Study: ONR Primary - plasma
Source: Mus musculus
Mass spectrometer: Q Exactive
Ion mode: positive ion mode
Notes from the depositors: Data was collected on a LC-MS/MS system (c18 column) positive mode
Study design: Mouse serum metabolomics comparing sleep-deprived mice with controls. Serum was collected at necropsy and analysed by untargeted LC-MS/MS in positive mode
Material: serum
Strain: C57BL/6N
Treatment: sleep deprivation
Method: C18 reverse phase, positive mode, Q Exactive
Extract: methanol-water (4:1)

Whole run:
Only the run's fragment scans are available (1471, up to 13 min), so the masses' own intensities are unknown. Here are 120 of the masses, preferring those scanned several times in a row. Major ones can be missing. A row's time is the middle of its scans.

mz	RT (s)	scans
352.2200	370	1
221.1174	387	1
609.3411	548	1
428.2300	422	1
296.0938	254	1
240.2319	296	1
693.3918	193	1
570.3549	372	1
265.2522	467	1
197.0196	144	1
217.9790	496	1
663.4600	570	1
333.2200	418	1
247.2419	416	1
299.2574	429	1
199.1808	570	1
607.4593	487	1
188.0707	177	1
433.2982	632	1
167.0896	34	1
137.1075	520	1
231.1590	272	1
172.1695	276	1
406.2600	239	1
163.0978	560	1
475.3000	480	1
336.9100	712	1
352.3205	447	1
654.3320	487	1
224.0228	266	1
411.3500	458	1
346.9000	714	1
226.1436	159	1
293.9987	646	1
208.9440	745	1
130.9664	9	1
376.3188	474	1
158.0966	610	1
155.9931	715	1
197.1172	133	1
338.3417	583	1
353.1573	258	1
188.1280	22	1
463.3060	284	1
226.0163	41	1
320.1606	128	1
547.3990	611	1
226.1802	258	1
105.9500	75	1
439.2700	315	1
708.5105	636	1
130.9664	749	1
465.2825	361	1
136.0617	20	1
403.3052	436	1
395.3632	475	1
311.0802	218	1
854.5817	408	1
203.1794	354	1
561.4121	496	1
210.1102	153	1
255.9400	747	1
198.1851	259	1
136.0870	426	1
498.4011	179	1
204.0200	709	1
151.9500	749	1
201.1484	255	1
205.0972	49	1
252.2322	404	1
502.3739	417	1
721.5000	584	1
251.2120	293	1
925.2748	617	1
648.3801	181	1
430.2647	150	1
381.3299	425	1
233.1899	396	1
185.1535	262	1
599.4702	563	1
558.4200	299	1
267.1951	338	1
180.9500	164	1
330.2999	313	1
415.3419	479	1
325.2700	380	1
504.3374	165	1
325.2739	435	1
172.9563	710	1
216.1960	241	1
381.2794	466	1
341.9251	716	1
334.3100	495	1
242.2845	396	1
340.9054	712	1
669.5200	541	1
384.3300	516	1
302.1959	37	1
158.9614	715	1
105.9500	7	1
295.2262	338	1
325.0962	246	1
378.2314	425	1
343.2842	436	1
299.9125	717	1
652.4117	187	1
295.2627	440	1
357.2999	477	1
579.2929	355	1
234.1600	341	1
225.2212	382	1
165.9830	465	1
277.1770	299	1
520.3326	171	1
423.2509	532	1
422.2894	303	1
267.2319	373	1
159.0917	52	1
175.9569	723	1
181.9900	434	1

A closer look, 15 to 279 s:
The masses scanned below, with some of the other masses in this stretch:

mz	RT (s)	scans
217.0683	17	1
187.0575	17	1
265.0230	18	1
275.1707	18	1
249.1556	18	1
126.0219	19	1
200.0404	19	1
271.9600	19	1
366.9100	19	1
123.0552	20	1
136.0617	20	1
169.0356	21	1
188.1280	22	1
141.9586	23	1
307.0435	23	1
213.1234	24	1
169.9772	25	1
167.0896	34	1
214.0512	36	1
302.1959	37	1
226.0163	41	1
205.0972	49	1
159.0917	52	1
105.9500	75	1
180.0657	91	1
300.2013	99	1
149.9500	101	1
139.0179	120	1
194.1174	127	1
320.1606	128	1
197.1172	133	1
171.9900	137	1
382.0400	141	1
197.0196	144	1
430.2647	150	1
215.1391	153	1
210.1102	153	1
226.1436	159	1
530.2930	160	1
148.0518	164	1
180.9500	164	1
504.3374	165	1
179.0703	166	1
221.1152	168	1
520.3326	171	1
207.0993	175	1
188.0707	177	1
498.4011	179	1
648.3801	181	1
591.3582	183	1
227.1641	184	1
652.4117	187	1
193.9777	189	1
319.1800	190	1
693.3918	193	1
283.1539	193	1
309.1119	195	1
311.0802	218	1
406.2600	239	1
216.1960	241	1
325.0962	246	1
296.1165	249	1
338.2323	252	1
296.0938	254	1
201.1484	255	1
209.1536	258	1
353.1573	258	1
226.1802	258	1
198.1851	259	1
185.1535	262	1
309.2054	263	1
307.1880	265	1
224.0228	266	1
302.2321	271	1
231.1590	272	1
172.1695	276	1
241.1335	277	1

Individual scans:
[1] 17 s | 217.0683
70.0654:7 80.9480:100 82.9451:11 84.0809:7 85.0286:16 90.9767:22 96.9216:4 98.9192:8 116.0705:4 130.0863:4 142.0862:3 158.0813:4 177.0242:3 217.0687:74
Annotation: Likely inorganic or metal-containing ion. This scan alone may not settle the call.

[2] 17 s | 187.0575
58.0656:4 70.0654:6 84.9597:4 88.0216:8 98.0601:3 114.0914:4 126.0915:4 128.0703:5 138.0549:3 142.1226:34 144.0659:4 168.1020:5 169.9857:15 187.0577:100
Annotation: Unassigned.

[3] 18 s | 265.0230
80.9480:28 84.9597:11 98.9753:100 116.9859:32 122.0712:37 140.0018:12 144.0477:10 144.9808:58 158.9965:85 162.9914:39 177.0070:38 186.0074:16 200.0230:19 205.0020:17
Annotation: Likely calcium adduct ion: CaC7H13O8+.

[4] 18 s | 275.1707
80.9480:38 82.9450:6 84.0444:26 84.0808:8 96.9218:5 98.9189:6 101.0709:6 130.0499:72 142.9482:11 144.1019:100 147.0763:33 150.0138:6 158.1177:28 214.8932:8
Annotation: By mass alone: 158.1177 C8H16NO2+, 147.0763 C5H11N2O3+, 144.1019 C7H14NO2+, 130.0499 C5H8NO3+, 101.0709 C4H9N2O+, 84.0808 C5H10N+, 84.0444 C4H6NO+. Often a marker: 84.0444 (glutamate or glutamine fragment); isomers are possible.

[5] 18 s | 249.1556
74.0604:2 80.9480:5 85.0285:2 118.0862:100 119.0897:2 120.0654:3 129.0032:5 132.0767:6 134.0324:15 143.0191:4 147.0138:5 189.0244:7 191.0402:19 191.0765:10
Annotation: Ion formula probably C9H21N4O4+. This ion alone may not settle the call.
Peaks:
- 118.0862 C5H12NO2+
- 132.0767 C4H10N3O2+

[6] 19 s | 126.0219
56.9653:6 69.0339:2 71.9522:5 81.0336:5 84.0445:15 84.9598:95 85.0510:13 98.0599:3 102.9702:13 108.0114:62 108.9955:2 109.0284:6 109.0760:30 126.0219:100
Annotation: Best structure, with high confidence: Taurine, NCCS(=O)(=O)O (C2H7NO3S, [M+H]+).

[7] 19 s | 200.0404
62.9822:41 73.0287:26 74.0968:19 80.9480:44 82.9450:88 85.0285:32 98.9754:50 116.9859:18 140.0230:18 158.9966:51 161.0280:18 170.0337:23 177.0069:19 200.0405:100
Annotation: Likely inorganic or metal-containing ion. This scan alone may not settle the call.

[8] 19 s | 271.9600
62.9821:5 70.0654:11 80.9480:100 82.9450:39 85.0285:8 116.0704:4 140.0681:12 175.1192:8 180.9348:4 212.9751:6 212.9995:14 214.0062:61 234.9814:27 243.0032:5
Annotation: By mass alone: 70.0654 C4H8N+.

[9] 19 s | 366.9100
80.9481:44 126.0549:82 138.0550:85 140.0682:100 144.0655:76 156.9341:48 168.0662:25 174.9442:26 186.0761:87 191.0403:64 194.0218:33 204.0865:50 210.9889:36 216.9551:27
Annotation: By mass alone: 144.0655 C6H10NO3+, 138.0550 C7H8NO2+, 126.0549 C6H8NO2+.

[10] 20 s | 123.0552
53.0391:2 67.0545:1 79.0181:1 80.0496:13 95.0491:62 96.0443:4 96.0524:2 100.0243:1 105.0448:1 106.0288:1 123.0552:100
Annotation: The ion is C6H7N2O+.

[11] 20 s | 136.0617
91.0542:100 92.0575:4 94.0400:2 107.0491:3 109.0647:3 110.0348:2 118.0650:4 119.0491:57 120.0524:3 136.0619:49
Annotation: The ion is C5H6N5+. Much of the strong signal is not assigned to this ion.

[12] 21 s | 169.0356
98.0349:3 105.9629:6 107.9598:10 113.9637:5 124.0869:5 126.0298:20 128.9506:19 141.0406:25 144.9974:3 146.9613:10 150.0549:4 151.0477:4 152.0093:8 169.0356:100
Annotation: Likely Uric acid, O=c1[nH]c(=O)c2[nH]c(O)nc2[nH]1 (C5H4N4O3, [M+H]+).

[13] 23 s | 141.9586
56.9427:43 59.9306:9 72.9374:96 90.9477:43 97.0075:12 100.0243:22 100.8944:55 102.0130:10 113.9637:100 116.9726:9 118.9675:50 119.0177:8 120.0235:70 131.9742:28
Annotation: Likely inorganic or metal-containing ion.

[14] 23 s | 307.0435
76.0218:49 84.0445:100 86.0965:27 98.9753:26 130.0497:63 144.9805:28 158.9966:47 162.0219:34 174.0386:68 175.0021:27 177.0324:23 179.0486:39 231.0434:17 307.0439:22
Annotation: Losses from the precursor: C5H8O4 to 175.0021. By mass alone: 130.0497 C5H8NO3+, 86.0965 C5H12N+, 84.0445 C4H6NO+. Often a marker: 86.0965 (leucine or isoleucine immonium), 84.0445 (glutamate or glutamine fragment); isomers are possible.

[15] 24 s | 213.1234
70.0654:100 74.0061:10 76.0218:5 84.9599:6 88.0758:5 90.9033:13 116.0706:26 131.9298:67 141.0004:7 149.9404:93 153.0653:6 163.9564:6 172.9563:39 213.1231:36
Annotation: The ion is C10H17N2O3+. This scan alone may not settle the call. Much of the strong signal is not assigned to this ion.

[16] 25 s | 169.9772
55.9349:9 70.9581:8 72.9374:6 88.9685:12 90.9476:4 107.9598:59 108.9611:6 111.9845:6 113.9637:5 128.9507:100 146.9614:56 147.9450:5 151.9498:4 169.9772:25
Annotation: Likely inorganic or metal-containing ion.

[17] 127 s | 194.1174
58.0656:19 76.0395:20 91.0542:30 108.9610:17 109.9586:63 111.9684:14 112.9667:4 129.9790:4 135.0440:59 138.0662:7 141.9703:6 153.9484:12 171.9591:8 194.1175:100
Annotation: C11H16NO2+; most likely C11H16NO2 as [M]+. No structure assigned.
Peaks:
- 58.0656 C3H8N+
- 76.0395 C2H6NO2+
- 91.0542 C7H7+
- 135.0440 C8H7O2+ (loss of C3H9N)
- 194.1175 C11H16NO2+ precursor

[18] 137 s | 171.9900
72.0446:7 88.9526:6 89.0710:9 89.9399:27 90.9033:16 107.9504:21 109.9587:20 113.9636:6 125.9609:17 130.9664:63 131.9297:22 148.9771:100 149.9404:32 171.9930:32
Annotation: Likely inorganic or metal-containing ion.

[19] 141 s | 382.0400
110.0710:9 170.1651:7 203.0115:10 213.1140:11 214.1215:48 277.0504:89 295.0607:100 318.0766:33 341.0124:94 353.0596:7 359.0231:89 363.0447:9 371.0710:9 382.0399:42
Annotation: By mass alone: 170.1651 C9H20N3+, 110.0710 C5H8N3+.

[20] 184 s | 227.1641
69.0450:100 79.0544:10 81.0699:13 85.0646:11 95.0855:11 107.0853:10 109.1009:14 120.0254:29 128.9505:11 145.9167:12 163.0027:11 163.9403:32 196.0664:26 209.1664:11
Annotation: The ion is C13H23O3+. This scan alone may not settle the call. Much of the strong signal is not assigned to this ion.

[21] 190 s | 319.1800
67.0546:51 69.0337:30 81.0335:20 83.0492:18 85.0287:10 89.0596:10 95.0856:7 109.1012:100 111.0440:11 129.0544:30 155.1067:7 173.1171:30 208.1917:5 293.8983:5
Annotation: By mass alone: 155.1067 C9H15O2+, 111.0440 C6H7O2+, 109.1012 C8H13+, 95.0856 C7H11+, 89.0596 C4H9O2+, 85.0287 C4H5O2+, 83.0492 C5H7O+, 81.0335 C5H5O+, 69.0337 C4H5O+, 67.0546 C5H7+. Formula candidates: C13H27N4O3S+, score 0.31.

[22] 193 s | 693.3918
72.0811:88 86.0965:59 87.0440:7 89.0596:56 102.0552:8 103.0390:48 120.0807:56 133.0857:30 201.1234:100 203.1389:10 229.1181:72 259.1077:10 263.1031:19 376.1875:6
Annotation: By mass alone: 120.0807 C8H10N+, 103.0390 C4H7O3+, 102.0552 C4H8NO2+, 89.0596 C4H9O2+, 87.0440 C4H7O2+, 86.0965 C5H12N+, 72.0811 C4H10N+. Often a marker: 120.0807 (phenylalanine immonium), 89.0596 (polyethylene glycol unit), 86.0965 (leucine or isoleucine immonium); isomers are possible.

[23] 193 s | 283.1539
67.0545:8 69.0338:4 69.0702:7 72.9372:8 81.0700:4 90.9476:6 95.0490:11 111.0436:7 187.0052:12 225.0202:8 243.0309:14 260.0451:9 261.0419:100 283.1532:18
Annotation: Ion formula probably C15H23O5+. Much of the strong signal is not assigned to this ion.

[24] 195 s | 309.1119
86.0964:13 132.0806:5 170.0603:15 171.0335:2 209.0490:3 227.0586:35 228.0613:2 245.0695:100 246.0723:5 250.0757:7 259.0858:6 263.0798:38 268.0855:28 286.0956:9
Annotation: By mass alone: 132.0806 C9H10N+, 86.0964 C5H12N+.

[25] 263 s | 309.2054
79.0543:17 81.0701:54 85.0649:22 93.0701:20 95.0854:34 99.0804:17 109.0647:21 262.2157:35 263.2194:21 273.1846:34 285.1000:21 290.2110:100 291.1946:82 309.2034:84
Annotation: Ion formula probably C18H29O4+.
Peaks:
- 79.0543 C6H7+
- 81.0701 C6H9+
- 85.0649 C5H9O+
- 93.0701 C7H9+
- 95.0854 C7H11+
- 99.0804 C6H11O+
- 109.0647 C7H9O+
- 273.1846 C18H25O2+ (loss of 2 H2O)
- 291.1946 C18H27O3+ (loss of H2O)
- 309.2034 C18H29O4+ precursor

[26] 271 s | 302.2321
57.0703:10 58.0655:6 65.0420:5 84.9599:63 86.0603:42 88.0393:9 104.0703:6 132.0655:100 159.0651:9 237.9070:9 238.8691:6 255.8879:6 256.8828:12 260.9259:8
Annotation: Ion formula probably C16H32NO4+. This scan alone may not settle the call.
Peaks:
- 57.0703 C4H9+
- 58.0655 C3H8N+
- 86.0603 C4H8NO+
- 88.0393 C3H6NO2+
- 104.0703 C4H10NO2+
- 132.0655 C5H10NO3+
- 159.0651 C7H11O4+

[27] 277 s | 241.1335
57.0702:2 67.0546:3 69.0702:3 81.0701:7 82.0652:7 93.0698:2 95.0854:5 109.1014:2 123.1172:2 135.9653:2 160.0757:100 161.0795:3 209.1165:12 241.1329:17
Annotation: Formula candidates: C15H17N2O+, score 0.58. If right, neutral C15H16N2O, [M+H]+. Under C15H17N2O+: peaks explained: 160.0757 C10H10NO+, 95.0854 C7H11+, 82.0652 C5H8N+, 81.0701 C6H9+.

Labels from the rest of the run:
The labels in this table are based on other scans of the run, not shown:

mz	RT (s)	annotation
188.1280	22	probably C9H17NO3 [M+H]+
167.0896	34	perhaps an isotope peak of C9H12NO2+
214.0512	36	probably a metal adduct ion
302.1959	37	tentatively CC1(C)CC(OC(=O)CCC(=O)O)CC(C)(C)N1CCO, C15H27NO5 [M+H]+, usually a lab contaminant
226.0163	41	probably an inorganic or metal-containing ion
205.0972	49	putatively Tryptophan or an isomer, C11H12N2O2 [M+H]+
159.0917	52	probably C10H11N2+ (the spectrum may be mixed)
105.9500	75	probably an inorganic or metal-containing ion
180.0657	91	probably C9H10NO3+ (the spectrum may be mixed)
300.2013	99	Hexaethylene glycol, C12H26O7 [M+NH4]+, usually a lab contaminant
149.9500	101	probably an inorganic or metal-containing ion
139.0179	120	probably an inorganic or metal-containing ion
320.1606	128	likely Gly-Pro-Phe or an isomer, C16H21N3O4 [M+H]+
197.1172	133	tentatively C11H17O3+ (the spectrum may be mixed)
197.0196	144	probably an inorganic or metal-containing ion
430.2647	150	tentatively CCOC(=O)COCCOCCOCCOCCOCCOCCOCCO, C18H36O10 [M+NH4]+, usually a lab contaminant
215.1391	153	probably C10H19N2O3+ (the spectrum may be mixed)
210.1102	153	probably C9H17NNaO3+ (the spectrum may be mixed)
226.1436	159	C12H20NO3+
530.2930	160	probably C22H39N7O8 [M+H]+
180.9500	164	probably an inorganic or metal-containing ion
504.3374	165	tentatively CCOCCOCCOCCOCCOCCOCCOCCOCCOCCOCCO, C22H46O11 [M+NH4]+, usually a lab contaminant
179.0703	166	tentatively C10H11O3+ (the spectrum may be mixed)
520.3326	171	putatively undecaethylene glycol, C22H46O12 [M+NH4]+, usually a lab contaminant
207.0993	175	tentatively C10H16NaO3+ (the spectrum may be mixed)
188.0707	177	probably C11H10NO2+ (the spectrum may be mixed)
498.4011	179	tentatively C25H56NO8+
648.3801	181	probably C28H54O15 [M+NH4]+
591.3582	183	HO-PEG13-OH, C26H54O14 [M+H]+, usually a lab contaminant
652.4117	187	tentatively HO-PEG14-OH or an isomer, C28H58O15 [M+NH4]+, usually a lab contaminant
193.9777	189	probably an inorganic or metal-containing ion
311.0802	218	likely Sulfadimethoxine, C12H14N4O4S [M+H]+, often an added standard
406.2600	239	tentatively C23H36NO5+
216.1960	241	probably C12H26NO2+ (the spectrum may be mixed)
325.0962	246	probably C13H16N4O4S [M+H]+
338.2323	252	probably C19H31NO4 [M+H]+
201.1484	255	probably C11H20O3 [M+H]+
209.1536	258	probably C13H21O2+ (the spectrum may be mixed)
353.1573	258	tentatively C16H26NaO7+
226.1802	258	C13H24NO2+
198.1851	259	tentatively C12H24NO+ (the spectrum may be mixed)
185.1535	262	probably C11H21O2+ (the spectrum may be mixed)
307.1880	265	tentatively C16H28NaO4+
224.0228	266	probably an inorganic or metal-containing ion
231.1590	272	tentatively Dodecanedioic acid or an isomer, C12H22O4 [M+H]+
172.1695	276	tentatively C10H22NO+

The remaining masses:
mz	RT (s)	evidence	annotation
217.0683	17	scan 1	probably an inorganic or metal-containing ion
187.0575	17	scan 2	not assigned
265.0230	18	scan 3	probably a calcium adduct ion
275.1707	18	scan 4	not assigned
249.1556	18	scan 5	tentatively C9H21N4O4+
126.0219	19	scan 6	likely Taurine, C2H7NO3S [M+H]+
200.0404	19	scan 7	probably an inorganic or metal-containing ion
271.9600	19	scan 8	not assigned
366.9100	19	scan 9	not assigned
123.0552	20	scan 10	probably C6H7N2O+
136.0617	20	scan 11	probably C5H6N5+ (the spectrum may be mixed)
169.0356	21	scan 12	likely Uric acid, C5H4N4O3 [M+H]+
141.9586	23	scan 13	probably an inorganic or metal-containing ion
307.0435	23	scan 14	not assigned
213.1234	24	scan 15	probably C10H17N2O3+ (the spectrum may be mixed)
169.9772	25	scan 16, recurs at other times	probably an inorganic or metal-containing ion (perhaps background, or a peak's tail)
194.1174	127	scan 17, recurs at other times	probably C11H16NO2 [M]+ (perhaps background, or a peak's tail)
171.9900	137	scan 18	probably an inorganic or metal-containing ion
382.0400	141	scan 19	not assigned
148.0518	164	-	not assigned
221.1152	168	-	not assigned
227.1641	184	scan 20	probably C13H23O3+ (the spectrum may be mixed)
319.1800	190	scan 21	not assigned
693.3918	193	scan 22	not assigned
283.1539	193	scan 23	tentatively C15H23O5+ (the spectrum may be mixed)
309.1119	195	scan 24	not assigned
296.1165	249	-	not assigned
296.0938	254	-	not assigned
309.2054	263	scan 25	tentatively C18H29O4+
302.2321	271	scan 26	tentatively C16H32NO4+
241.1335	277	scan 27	not assigned